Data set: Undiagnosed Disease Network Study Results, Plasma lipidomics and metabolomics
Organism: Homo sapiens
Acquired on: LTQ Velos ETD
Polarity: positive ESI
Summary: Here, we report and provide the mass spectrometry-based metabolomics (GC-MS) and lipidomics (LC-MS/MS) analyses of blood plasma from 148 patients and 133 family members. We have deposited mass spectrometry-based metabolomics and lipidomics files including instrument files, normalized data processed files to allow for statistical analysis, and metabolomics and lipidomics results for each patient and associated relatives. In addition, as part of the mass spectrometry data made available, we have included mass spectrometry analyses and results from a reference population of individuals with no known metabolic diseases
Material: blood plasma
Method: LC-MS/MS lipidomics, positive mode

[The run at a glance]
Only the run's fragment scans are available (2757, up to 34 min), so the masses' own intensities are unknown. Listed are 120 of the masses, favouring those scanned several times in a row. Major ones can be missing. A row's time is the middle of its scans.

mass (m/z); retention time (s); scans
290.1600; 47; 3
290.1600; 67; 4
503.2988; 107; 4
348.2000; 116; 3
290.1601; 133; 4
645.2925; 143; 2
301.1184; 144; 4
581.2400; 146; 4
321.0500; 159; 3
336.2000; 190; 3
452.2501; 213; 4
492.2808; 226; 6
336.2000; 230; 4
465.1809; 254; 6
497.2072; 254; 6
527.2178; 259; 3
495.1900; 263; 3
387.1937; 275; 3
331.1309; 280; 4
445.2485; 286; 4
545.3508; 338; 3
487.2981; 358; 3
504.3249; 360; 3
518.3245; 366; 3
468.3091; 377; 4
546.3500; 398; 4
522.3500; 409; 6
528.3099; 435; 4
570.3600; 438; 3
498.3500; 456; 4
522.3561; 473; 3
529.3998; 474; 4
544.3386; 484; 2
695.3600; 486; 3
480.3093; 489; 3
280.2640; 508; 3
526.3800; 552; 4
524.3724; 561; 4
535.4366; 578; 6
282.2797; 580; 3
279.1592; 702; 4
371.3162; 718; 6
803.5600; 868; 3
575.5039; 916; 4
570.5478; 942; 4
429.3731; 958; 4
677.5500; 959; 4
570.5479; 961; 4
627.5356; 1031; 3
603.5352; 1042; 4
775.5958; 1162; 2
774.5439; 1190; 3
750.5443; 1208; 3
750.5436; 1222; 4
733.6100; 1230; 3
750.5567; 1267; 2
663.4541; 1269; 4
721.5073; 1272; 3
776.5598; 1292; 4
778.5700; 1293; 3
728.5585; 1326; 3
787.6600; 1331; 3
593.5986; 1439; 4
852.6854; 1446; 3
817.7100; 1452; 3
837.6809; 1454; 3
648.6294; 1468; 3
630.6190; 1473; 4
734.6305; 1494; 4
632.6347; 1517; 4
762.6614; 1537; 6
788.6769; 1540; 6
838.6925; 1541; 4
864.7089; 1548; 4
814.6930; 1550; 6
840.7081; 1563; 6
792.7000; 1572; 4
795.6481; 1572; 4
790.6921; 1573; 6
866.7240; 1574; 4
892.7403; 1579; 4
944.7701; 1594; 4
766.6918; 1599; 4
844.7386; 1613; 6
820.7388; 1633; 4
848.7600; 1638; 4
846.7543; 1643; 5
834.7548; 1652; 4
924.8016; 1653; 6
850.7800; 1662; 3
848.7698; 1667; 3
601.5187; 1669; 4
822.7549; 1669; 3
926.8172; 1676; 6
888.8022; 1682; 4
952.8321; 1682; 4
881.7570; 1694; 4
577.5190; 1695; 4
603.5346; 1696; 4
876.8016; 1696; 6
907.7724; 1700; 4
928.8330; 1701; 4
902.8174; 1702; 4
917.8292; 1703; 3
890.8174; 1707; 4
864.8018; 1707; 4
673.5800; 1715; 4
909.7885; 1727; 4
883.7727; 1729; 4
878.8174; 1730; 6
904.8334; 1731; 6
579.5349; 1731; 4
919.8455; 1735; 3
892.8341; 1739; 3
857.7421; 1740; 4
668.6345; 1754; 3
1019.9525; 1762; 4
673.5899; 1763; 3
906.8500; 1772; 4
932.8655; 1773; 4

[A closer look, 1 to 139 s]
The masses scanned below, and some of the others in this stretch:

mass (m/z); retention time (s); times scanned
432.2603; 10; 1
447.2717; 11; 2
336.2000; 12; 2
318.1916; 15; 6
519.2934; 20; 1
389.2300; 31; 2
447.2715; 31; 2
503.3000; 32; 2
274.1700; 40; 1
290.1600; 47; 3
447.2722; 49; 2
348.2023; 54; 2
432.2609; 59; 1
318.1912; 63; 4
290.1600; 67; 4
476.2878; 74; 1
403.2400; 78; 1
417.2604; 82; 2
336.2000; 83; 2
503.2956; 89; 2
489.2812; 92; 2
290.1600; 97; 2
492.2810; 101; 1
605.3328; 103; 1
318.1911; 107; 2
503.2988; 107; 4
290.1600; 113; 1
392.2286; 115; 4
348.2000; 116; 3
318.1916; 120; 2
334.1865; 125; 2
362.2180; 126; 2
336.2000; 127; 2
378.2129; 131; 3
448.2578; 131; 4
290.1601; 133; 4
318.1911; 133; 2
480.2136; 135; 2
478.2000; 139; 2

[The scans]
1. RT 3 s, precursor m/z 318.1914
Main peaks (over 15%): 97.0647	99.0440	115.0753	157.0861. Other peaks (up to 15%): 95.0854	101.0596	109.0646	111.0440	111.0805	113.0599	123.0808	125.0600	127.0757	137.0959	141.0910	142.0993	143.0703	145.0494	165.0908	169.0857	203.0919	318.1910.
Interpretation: Ion C15H28NO6+, likely [M+NH4]+ of C15H24O6; structure open.
Peak assignments: 95.0854: C7H11+; 97.0647: C6H9O+; 99.0440: C5H7O2+; 101.0596: C5H9O2+; 109.0646: C7H9O+; 111.0440: C6H7O2+; 113.0599: C6H9O2+; 115.0753: C6H11O2+; 123.0808: C8H11O+ loss of C7H17NO5; 125.0600: C7H9O2+ loss of C8H19NO4; 127.0757: C7H11O2+ loss of C8H17NO4; 141.0910: C8H13O2+ loss of C7H15NO4; 143.0703: C7H11O3+ loss of C8H17NO3; 145.0494: C6H9O4+ loss of C9H19NO2; 157.0861: C8H13O3+ loss of C7H15NO3; 169.0857: C9H13O3+ loss of C6H15NO3; 318.1910: C15H28NO6+ precursor

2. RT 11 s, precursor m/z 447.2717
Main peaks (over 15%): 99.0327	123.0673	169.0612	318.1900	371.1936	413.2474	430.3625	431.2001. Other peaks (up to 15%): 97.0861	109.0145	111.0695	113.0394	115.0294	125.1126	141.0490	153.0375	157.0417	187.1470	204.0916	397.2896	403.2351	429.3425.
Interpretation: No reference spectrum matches. Formula: undetermined. Low-mass fragments fit 169.0612 C7H9N2O3+, 113.0394 C9H5+.

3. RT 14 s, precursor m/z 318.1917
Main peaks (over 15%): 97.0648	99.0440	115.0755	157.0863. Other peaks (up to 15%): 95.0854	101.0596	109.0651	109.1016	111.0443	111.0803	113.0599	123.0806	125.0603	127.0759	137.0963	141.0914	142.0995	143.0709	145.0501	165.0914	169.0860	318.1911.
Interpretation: The ion is C15H28NO6+.
Peak assignments: 95.0854: C7H11+; 97.0648: C6H9O+; 99.0440: C5H7O2+; 101.0596: C5H9O2+; 109.0651: C7H9O+; 113.0599: C6H9O2+; 115.0755: C6H11O2+; 123.0806: C8H11O+ loss of C7H17NO5; 125.0603: C7H9O2+ loss of C8H19NO4; 127.0759: C7H11O2+ loss of C8H17NO4; 141.0914: C8H13O2+ loss of C7H15NO4; 143.0709: C7H11O3+ loss of C8H17NO3; 145.0501: C6H9O4+ loss of C9H19NO2; 157.0863: C8H13O3+ loss of C7H15NO3; 169.0860: C9H13O3+ loss of C6H15NO3; 318.1911: C15H28NO6+ precursor

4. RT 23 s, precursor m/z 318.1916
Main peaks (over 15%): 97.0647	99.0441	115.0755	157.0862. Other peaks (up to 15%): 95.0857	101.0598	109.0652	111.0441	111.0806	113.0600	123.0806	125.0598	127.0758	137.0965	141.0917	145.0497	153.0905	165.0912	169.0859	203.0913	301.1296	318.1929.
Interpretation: Ion C15H28NO6+, likely [M+NH4]+ of C15H24O6; structure open.
Peak assignments: 95.0857: C7H11+; 97.0647: C6H9O+; 99.0441: C5H7O2+; 101.0598: C5H9O2+; 109.0652: C7H9O+; 111.0441: C6H7O2+; 113.0600: C6H9O2+; 115.0755: C6H11O2+; 123.0806: C8H11O+ loss of C7H17NO5; 125.0598: C7H9O2+ loss of C8H19NO4; 127.0758: C7H11O2+ loss of C8H17NO4; 137.0965: C9H13O+ loss of C6H15NO5; 141.0917: C8H13O2+ loss of C7H15NO4; 145.0497: C6H9O4+ loss of C9H19NO2; 157.0862: C8H13O3+ loss of C7H15NO3; 169.0859: C9H13O3+ loss of C6H15NO3; 318.1929: C15H28NO6+ precursor

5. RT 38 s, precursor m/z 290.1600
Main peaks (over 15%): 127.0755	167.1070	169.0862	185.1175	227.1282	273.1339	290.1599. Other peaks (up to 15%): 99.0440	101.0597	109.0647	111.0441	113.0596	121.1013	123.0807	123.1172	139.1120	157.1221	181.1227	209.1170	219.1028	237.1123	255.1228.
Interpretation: The ion is C13H24NO6+.
Peak assignments: 101.0597: C5H9O2+ loss of C8H15NO4; 109.0647: C7H9O+ loss of C6H15NO5; 111.0441: C6H7O2+ loss of C7H17NO4; 113.0596: C6H9O2+ loss of C7H15NO4; 127.0755: C7H11O2+ loss of C6H13NO4; 139.1120: C9H15O+ loss of C4H9NO5; 157.1221: C9H17O2+ loss of C4H7NO4; 167.1070: C10H15O2+ loss of C3H9NO4; 169.0862: C9H13O3+ loss of C4H11NO3; 185.1175: C10H17O3+ loss of C3H7NO3; 209.1170: C12H17O3+; 227.1282: C12H19O4+ loss of CH5NO2; 237.1123: C13H17O4+ loss of 2 H2O + NH3; 255.1228: C13H19O5+ loss of H2O + NH3; 273.1339: C13H21O6+ loss of NH3; 290.1599: C13H24NO6+ precursor

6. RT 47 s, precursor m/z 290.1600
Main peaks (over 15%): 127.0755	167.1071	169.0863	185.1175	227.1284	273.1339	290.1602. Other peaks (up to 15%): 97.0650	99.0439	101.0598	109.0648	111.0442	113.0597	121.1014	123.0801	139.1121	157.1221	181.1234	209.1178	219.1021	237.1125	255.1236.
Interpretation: Ion C13H24NO6+, likely [M+NH4]+ of C13H20O6; structure open.
Peak assignments: 101.0598: C5H9O2+ loss of C8H15NO4; 109.0648: C7H9O+ loss of C6H15NO5; 111.0442: C6H7O2+ loss of C7H17NO4; 113.0597: C6H9O2+ loss of C7H15NO4; 127.0755: C7H11O2+ loss of C6H13NO4; 139.1121: C9H15O+ loss of C4H9NO5; 167.1071: C10H15O2+ loss of C3H9NO4; 169.0863: C9H13O3+ loss of C4H11NO3; 185.1175: C10H17O3+ loss of C3H7NO3; 209.1178: C12H17O3+; 227.1284: C12H19O4+ loss of CH5NO2; 237.1125: C13H17O4+ loss of 2 H2O + NH3; 255.1236: C13H19O5+ loss of H2O + NH3; 273.1339: C13H21O6+ loss of NH3; 290.1602: C13H24NO6+ precursor
Candidates for C13H20O6 [M+NH4]+, with the chance of each: 6,8-dioxotridecanedioic acid, O=C(O)CCCCC(=O)CC(=O)CCCCC(=O)O 5%; CCC1CC(=O)OC(C)CC(=O)OC(C)CC(=O)O1 3%; CC(C)(CC(=O)CC(=O)CC(C)(C)C(=O)O)C(=O)O (in silico) 3%; something else 89%

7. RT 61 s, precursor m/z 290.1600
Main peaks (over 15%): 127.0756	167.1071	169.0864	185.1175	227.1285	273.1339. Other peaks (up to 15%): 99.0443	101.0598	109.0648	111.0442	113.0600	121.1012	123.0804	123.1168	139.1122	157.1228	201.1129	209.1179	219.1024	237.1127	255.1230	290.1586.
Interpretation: Ion C13H24NO6+, likely [M+NH4]+ of C13H20O6; structure open.
Peak assignments: 101.0598: C5H9O2+ loss of C8H15NO4; 109.0648: C7H9O+ loss of C6H15NO5; 111.0442: C6H7O2+ loss of C7H17NO4; 113.0600: C6H9O2+ loss of C7H15NO4; 127.0756: C7H11O2+ loss of C6H13NO4; 139.1122: C9H15O+ loss of C4H9NO5; 167.1071: C10H15O2+ loss of C3H9NO4; 169.0864: C9H13O3+ loss of C4H11NO3; 185.1175: C10H17O3+ loss of C3H7NO3; 209.1179: C12H17O3+; 227.1285: C12H19O4+ loss of CH5NO2; 237.1127: C13H17O4+ loss of 2 H2O + NH3; 255.1230: C13H19O5+ loss of H2O + NH3; 273.1339: C13H21O6+ loss of NH3; 290.1586: C13H24NO6+ precursor
Candidates for C13H20O6 [M+NH4]+, with the chance of each: 6,8-dioxotridecanedioic acid, O=C(O)CCCCC(=O)CC(=O)CCCCC(=O)O 5%; CCC1CC(=O)OC(C)CC(=O)OC(C)CC(=O)O1 3%; CC(C)(CC(=O)CC(=O)CC(C)(C)C(=O)O)C(=O)O (in silico) 3%; something else 89%

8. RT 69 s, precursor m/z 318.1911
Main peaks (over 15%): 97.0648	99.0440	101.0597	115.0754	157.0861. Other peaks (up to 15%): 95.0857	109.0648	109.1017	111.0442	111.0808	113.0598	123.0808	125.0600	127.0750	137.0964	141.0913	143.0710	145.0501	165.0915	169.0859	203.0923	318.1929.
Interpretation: The ion is C15H28NO6+.
Peak assignments: 95.0857: C7H11+; 97.0648: C6H9O+; 99.0440: C5H7O2+; 101.0597: C5H9O2+; 109.0648: C7H9O+; 111.0442: C6H7O2+; 113.0598: C6H9O2+; 115.0754: C6H11O2+; 123.0808: C8H11O+ loss of C7H17NO5; 137.0964: C9H13O+ loss of C6H15NO5; 141.0913: C8H13O2+ loss of C7H15NO4; 145.0501: C6H9O4+ loss of C9H19NO2; 157.0861: C8H13O3+ loss of C7H15NO3; 169.0859: C9H13O3+ loss of C6H15NO3; 318.1929: C15H28NO6+ precursor

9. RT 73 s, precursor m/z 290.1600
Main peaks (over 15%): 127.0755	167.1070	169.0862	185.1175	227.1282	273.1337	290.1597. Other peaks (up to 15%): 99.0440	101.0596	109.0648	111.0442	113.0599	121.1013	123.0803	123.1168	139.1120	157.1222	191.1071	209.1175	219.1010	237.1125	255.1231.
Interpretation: Ion C13H24NO6+, likely [M+NH4]+ of C13H20O6; structure open.
Peak assignments: 101.0596: C5H9O2+ loss of C8H15NO4; 109.0648: C7H9O+ loss of C6H15NO5; 111.0442: C6H7O2+ loss of C7H17NO4; 113.0599: C6H9O2+ loss of C7H15NO4; 127.0755: C7H11O2+ loss of C6H13NO4; 139.1120: C9H15O+ loss of C4H9NO5; 167.1070: C10H15O2+ loss of C3H9NO4; 169.0862: C9H13O3+ loss of C4H11NO3; 185.1175: C10H17O3+ loss of C3H7NO3; 209.1175: C12H17O3+; 227.1282: C12H19O4+ loss of CH5NO2; 237.1125: C13H17O4+ loss of 2 H2O + NH3; 255.1231: C13H19O5+ loss of H2O + NH3; 273.1337: C13H21O6+ loss of NH3; 290.1597: C13H24NO6+ precursor
Candidates for C13H20O6 [M+NH4]+, with the chance of each: 6,8-dioxotridecanedioic acid, O=C(O)CCCCC(=O)CC(=O)CCCCC(=O)O 5%; CCC1CC(=O)OC(C)CC(=O)OC(C)CC(=O)O1 3%; CC(C)(CC(=O)CC(=O)CC(C)(C)C(=O)O)C(=O)O (in silico) 3%; something else 89%

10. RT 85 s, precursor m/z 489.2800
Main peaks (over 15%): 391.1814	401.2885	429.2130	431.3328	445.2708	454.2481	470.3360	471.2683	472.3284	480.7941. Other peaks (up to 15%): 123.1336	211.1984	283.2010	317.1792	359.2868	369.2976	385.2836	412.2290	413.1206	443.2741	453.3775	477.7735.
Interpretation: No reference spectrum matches. Formula: undetermined. Neutral losses: H2O to 471.2683, CH2O2 to 443.2741.

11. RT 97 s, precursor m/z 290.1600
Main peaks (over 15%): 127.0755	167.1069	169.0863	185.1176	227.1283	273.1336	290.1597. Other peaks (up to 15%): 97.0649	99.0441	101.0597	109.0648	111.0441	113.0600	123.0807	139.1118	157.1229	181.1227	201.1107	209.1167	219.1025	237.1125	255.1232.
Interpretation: Ion C13H24NO6+, likely [M+NH4]+ of C13H20O6; structure open.
Peak assignments: 101.0597: C5H9O2+ loss of C8H15NO4; 109.0648: C7H9O+ loss of C6H15NO5; 111.0441: C6H7O2+ loss of C7H17NO4; 113.0600: C6H9O2+ loss of C7H15NO4; 127.0755: C7H11O2+ loss of C6H13NO4; 139.1118: C9H15O+ loss of C4H9NO5; 167.1069: C10H15O2+ loss of C3H9NO4; 169.0863: C9H13O3+ loss of C4H11NO3; 185.1176: C10H17O3+ loss of C3H7NO3; 209.1167: C12H17O3+; 227.1283: C12H19O4+ loss of CH5NO2; 237.1125: C13H17O4+ loss of 2 H2O + NH3; 255.1232: C13H19O5+ loss of H2O + NH3; 273.1336: C13H21O6+ loss of NH3; 290.1597: C13H24NO6+ precursor
Candidates for C13H20O6 [M+NH4]+, with the chance of each: 6,8-dioxotridecanedioic acid, O=C(O)CCCCC(=O)CC(=O)CCCCC(=O)O 5%; CCC1CC(=O)OC(C)CC(=O)OC(C)CC(=O)O1 3%; CC(C)(CC(=O)CC(=O)CC(C)(C)C(=O)O)C(=O)O (in silico) 3%; something else 89%

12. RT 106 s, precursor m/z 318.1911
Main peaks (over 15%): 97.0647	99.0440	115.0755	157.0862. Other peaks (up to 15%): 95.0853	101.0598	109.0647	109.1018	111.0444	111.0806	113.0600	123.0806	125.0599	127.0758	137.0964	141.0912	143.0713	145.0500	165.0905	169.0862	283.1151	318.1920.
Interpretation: The ion is C15H28NO6+.
Peak assignments: 95.0853: C7H11+; 97.0647: C6H9O+; 99.0440: C5H7O2+; 101.0598: C5H9O2+; 109.0647: C7H9O+; 111.0444: C6H7O2+; 111.0806: C7H11O+; 113.0600: C6H9O2+; 115.0755: C6H11O2+; 123.0806: C8H11O+ loss of C7H17NO5; 125.0599: C7H9O2+ loss of C8H19NO4; 137.0964: C9H13O+ loss of C6H15NO5; 141.0912: C8H13O2+ loss of C7H15NO4; 145.0500: C6H9O4+ loss of C9H19NO2; 157.0862: C8H13O3+ loss of C7H15NO3; 169.0862: C9H13O3+ loss of C6H15NO3; 318.1920: C15H28NO6+ precursor

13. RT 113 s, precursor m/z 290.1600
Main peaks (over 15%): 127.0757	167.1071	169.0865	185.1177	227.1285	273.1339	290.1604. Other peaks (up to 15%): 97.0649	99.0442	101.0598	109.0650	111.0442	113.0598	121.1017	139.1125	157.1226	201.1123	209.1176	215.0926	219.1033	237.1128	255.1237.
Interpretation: The ion is C13H24NO6+.
Peak assignments: 101.0598: C5H9O2+ loss of C8H15NO4; 111.0442: C6H7O2+ loss of C7H17NO4; 113.0598: C6H9O2+ loss of C7H15NO4; 127.0757: C7H11O2+ loss of C6H13NO4; 139.1125: C9H15O+ loss of C4H9NO5; 167.1071: C10H15O2+ loss of C3H9NO4; 169.0865: C9H13O3+ loss of C4H11NO3; 185.1177: C10H17O3+ loss of C3H7NO3; 209.1176: C12H17O3+; 227.1285: C12H19O4+ loss of CH5NO2; 237.1128: C13H17O4+ loss of 2 H2O + NH3; 255.1237: C13H19O5+ loss of H2O + NH3; 273.1339: C13H21O6+ loss of NH3; 290.1604: C13H24NO6+ precursor

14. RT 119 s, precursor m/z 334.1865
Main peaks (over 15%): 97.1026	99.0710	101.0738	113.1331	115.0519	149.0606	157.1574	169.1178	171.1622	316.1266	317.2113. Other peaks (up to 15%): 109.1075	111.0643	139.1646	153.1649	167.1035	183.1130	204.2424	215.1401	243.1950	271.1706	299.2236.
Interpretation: Ion formula probably C15H28NO7+. This scan alone may not settle the call. Some main peaks are unassigned, so the spectrum may be mixed.

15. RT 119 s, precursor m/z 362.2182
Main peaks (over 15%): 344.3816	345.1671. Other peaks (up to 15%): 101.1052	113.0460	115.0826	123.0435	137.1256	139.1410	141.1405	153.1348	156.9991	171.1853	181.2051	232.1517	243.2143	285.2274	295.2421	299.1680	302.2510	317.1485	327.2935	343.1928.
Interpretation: The ion is C17H32NO7+. This scan alone may not settle the call. Some main peaks are unassigned, so the spectrum may be mixed.

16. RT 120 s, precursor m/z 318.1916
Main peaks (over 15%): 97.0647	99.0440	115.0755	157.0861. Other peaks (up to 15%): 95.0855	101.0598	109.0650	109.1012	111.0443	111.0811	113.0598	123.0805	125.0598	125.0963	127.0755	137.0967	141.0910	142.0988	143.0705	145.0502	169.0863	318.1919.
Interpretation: Ion C15H28NO6+, likely [M+NH4]+ of C15H24O6; structure open.
Peak assignments: 95.0855: C7H11+; 97.0647: C6H9O+; 99.0440: C5H7O2+; 101.0598: C5H9O2+; 109.0650: C7H9O+; 111.0443: C6H7O2+; 113.0598: C6H9O2+; 115.0755: C6H11O2+; 123.0805: C8H11O+ loss of C7H17NO5; 125.0598: C7H9O2+ loss of C8H19NO4; 127.0755: C7H11O2+ loss of C8H17NO4; 137.0967: C9H13O+ loss of C6H15NO5; 141.0910: C8H13O2+ loss of C7H15NO4; 145.0502: C6H9O4+ loss of C9H19NO2; 157.0861: C8H13O3+ loss of C7H15NO3; 169.0863: C9H13O3+ loss of C6H15NO3; 318.1919: C15H28NO6+ precursor

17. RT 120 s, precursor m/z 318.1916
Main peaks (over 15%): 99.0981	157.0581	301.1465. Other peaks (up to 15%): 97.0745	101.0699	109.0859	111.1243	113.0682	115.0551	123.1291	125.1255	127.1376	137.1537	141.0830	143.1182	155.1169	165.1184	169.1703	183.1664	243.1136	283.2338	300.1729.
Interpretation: The ion is C15H28NO6+. This scan alone may not settle the call. Some main peaks are unassigned, so the spectrum may be mixed.

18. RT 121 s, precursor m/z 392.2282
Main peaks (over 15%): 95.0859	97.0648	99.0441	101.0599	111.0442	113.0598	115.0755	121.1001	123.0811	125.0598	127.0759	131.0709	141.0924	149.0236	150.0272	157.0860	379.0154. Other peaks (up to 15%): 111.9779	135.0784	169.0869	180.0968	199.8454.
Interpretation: Ion formula probably C18H34NO8+.
Peak assignments: 95.0859: C7H11+; 97.0648: C6H9O+; 99.0441: C5H7O2+; 101.0599: C5H9O2+; 111.0442: C6H7O2+; 113.0598: C6H9O2+; 115.0755: C6H11O2+; 123.0811: C8H11O+; 125.0598: C7H9O2+; 127.0759: C7H11O2+; 131.0709: C6H11O3+; 149.0236: C8H5O3+; 157.0860: C8H13O3+; 169.0869: C9H13O3+

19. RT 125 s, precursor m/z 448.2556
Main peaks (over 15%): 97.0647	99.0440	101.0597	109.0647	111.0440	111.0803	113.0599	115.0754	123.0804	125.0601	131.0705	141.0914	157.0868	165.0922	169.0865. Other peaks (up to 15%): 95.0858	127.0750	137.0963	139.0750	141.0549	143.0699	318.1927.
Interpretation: Ion formula probably C21H38NO9+.
Peak assignments: 95.0858: C7H11+; 97.0647: C6H9O+; 99.0440: C5H7O2+; 101.0597: C5H9O2+; 109.0647: C7H9O+; 111.0440: C6H7O2+; 111.0803: C7H11O+; 113.0599: C6H9O2+; 115.0754: C6H11O2+; 123.0804: C8H11O+; 125.0601: C7H9O2+; 127.0750: C7H11O2+; 131.0705: C6H11O3+; 137.0963: C9H13O+; 139.0750: C8H11O2+; 141.0549: C7H9O3+; 141.0914: C8H13O2+; 143.0699: C7H11O3+; 157.0868: C8H13O3+; 165.0922: C10H13O2+; 169.0865: C9H13O3+; 318.1927: C15H28NO6+ loss of C6H10O3

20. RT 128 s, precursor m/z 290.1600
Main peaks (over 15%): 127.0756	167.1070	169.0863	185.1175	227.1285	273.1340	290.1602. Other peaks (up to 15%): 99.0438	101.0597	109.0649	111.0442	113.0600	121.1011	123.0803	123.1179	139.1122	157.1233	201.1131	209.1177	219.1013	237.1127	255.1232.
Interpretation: Ion C13H24NO6+, likely [M+NH4]+ of C13H20O6; structure open.
Peak assignments: 101.0597: C5H9O2+ loss of C8H15NO4; 111.0442: C6H7O2+ loss of C7H17NO4; 113.0600: C6H9O2+ loss of C7H15NO4; 127.0756: C7H11O2+ loss of C6H13NO4; 139.1122: C9H15O+ loss of C4H9NO5; 167.1070: C10H15O2+ loss of C3H9NO4; 169.0863: C9H13O3+ loss of C4H11NO3; 185.1175: C10H17O3+ loss of C3H7NO3; 209.1177: C12H17O3+; 227.1285: C12H19O4+ loss of CH5NO2; 237.1127: C13H17O4+ loss of 2 H2O + NH3; 255.1232: C13H19O5+ loss of H2O + NH3; 273.1340: C13H21O6+ loss of NH3; 290.1602: C13H24NO6+ precursor
Candidates for C13H20O6 [M+NH4]+, with the chance of each: 6,8-dioxotridecanedioic acid, O=C(O)CCCCC(=O)CC(=O)CCCCC(=O)O 5%; CCC1CC(=O)OC(C)CC(=O)OC(C)CC(=O)O1 3%; CC(C)(CC(=O)CC(=O)CC(C)(C)C(=O)O)C(=O)O (in silico) 3%; something else 89%

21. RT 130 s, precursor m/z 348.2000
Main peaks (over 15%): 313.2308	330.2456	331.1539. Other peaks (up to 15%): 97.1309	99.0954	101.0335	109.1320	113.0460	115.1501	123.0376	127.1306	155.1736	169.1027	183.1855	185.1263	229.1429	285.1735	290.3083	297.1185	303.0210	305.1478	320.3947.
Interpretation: Ion formula probably C16H30NO7+. This scan alone may not settle the call. Some main peaks are unassigned, so the spectrum may be mixed.

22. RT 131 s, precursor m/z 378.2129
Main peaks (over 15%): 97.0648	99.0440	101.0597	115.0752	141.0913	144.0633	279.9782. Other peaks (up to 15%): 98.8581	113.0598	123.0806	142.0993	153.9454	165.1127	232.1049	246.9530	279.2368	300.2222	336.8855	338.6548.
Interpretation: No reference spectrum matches. Formula: undetermined. Low-mass fragments fit 141.0913 C8H13O2+, 123.0806 C8H11O+, 113.0598 C6H9O2+, 101.0597 C5H9O2+, 97.0648 C6H9O+.

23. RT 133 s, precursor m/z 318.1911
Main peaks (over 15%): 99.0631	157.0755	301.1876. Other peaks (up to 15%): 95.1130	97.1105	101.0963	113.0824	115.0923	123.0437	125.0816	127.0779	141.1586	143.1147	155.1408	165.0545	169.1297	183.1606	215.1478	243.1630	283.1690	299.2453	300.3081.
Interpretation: The ion is C15H28NO6+. This scan alone may not settle the call.
Peak assignments: 101.0963: C6H13O+

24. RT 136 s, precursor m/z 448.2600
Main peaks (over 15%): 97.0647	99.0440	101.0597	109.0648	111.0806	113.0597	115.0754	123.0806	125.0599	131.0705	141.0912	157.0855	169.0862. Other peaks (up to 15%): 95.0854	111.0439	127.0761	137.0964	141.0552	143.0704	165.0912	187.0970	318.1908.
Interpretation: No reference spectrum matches. Tentative formulas, best first: C27H34N3O3+, score 0.57. Top candidate: [M+H]+ of C27H33N3O3. Under C27H34N3O3+: fragment formulas: 169.0862 C9H13O3+, 165.0912 C10H13O2+, 157.0855 C8H13O3+, 143.0704 C7H11O3+, 141.0912 C8H13O2+, 141.0552 C7H9O3+, 137.0964 C9H13O+, 131.0705 C6H11O3+, 127.0761 C7H11O2+, 125.0599 C7H9O2+, 123.0806 C8H11O+, 115.0754 C6H11O2+, 113.0597 C6H9O2+, 111.0806 C7H11O+, 111.0439 C6H7O2+, 109.0648 C7H9O+, 101.0597 C5H9O2+, 99.0440 C5H7O2+, 97.0647 C6H9O+, 95.0854 C7H11+.

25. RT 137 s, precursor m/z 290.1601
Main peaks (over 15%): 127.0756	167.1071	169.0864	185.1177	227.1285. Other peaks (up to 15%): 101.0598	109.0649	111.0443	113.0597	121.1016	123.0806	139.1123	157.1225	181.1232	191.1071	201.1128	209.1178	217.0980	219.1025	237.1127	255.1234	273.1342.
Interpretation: The ion is C13H24NO6+.
Peak assignments: 101.0598: C5H9O2+ loss of C8H15NO4; 109.0649: C7H9O+ loss of C6H15NO5; 111.0443: C6H7O2+ loss of C7H17NO4; 121.1016: C9H13+ loss of C4H11NO6; 127.0756: C7H11O2+ loss of C6H13NO4; 139.1123: C9H15O+ loss of C4H9NO5; 157.1225: C9H17O2+ loss of C4H7NO4; 167.1071: C10H15O2+ loss of C3H9NO4; 169.0864: C9H13O3+ loss of C4H11NO3; 185.1177: C10H17O3+ loss of C3H7NO3; 209.1178: C12H17O3+; 227.1285: C12H19O4+ loss of CH5NO2; 237.1127: C13H17O4+ loss of 2 H2O + NH3; 255.1234: C13H19O5+ loss of H2O + NH3; 273.1342: C13H21O6+ loss of NH3

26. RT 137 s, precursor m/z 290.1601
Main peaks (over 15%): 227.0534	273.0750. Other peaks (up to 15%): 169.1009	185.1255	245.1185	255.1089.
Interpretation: The ion is C13H24NO6+. This scan alone may not settle the call. Some main peaks are unassigned, so the spectrum may be mixed.

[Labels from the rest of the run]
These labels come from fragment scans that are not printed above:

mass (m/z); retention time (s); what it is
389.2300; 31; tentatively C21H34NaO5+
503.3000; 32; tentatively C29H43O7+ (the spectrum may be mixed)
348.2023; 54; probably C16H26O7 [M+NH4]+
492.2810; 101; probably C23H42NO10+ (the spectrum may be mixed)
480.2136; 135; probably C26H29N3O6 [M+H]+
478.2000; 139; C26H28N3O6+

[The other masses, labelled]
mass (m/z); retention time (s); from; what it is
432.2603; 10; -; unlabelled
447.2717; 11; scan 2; unlabelled
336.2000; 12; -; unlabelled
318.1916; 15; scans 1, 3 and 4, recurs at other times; probably C15H24O6 [M+NH4]+ (perhaps background, or a peak's tail)
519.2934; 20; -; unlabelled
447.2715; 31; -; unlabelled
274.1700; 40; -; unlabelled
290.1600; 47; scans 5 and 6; probably C13H20O6 [M+NH4]+
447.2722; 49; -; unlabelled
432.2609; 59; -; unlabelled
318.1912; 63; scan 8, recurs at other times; C15H28NO6+ (perhaps background, or a peak's tail)
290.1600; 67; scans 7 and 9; probably C13H20O6 [M+NH4]+
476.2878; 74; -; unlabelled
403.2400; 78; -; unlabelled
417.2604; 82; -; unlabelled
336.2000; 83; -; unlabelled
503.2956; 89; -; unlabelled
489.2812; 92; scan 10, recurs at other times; unlabelled (perhaps background, or a peak's tail)
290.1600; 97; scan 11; probably C13H20O6 [M+NH4]+
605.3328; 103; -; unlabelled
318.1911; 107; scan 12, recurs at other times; C15H28NO6+ (perhaps background, or a peak's tail)
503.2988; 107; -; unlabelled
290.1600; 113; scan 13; C13H24NO6+
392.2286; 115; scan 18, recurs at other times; tentatively C18H34NO8+ (perhaps background, or a peak's tail)
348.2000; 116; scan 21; tentatively C16H30NO7+ (the spectrum may be mixed)
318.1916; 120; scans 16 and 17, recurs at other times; probably C15H24O6 [M+NH4]+ (perhaps background, or a peak's tail)
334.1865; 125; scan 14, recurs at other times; tentatively C15H28NO7+ (the spectrum may be mixed) (perhaps background, or a peak's tail)
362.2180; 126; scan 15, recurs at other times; probably C17H32NO7+ (the spectrum may be mixed) (perhaps background, or a peak's tail)
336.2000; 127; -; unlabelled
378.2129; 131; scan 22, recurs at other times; unlabelled (perhaps background, or a peak's tail)
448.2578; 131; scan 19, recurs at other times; tentatively C21H38NO9+ (perhaps background, or a peak's tail)
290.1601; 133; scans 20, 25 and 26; probably C13H20O6 [M+NH4]+
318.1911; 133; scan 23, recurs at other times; probably C15H28NO6+ (perhaps background, or a peak's tail)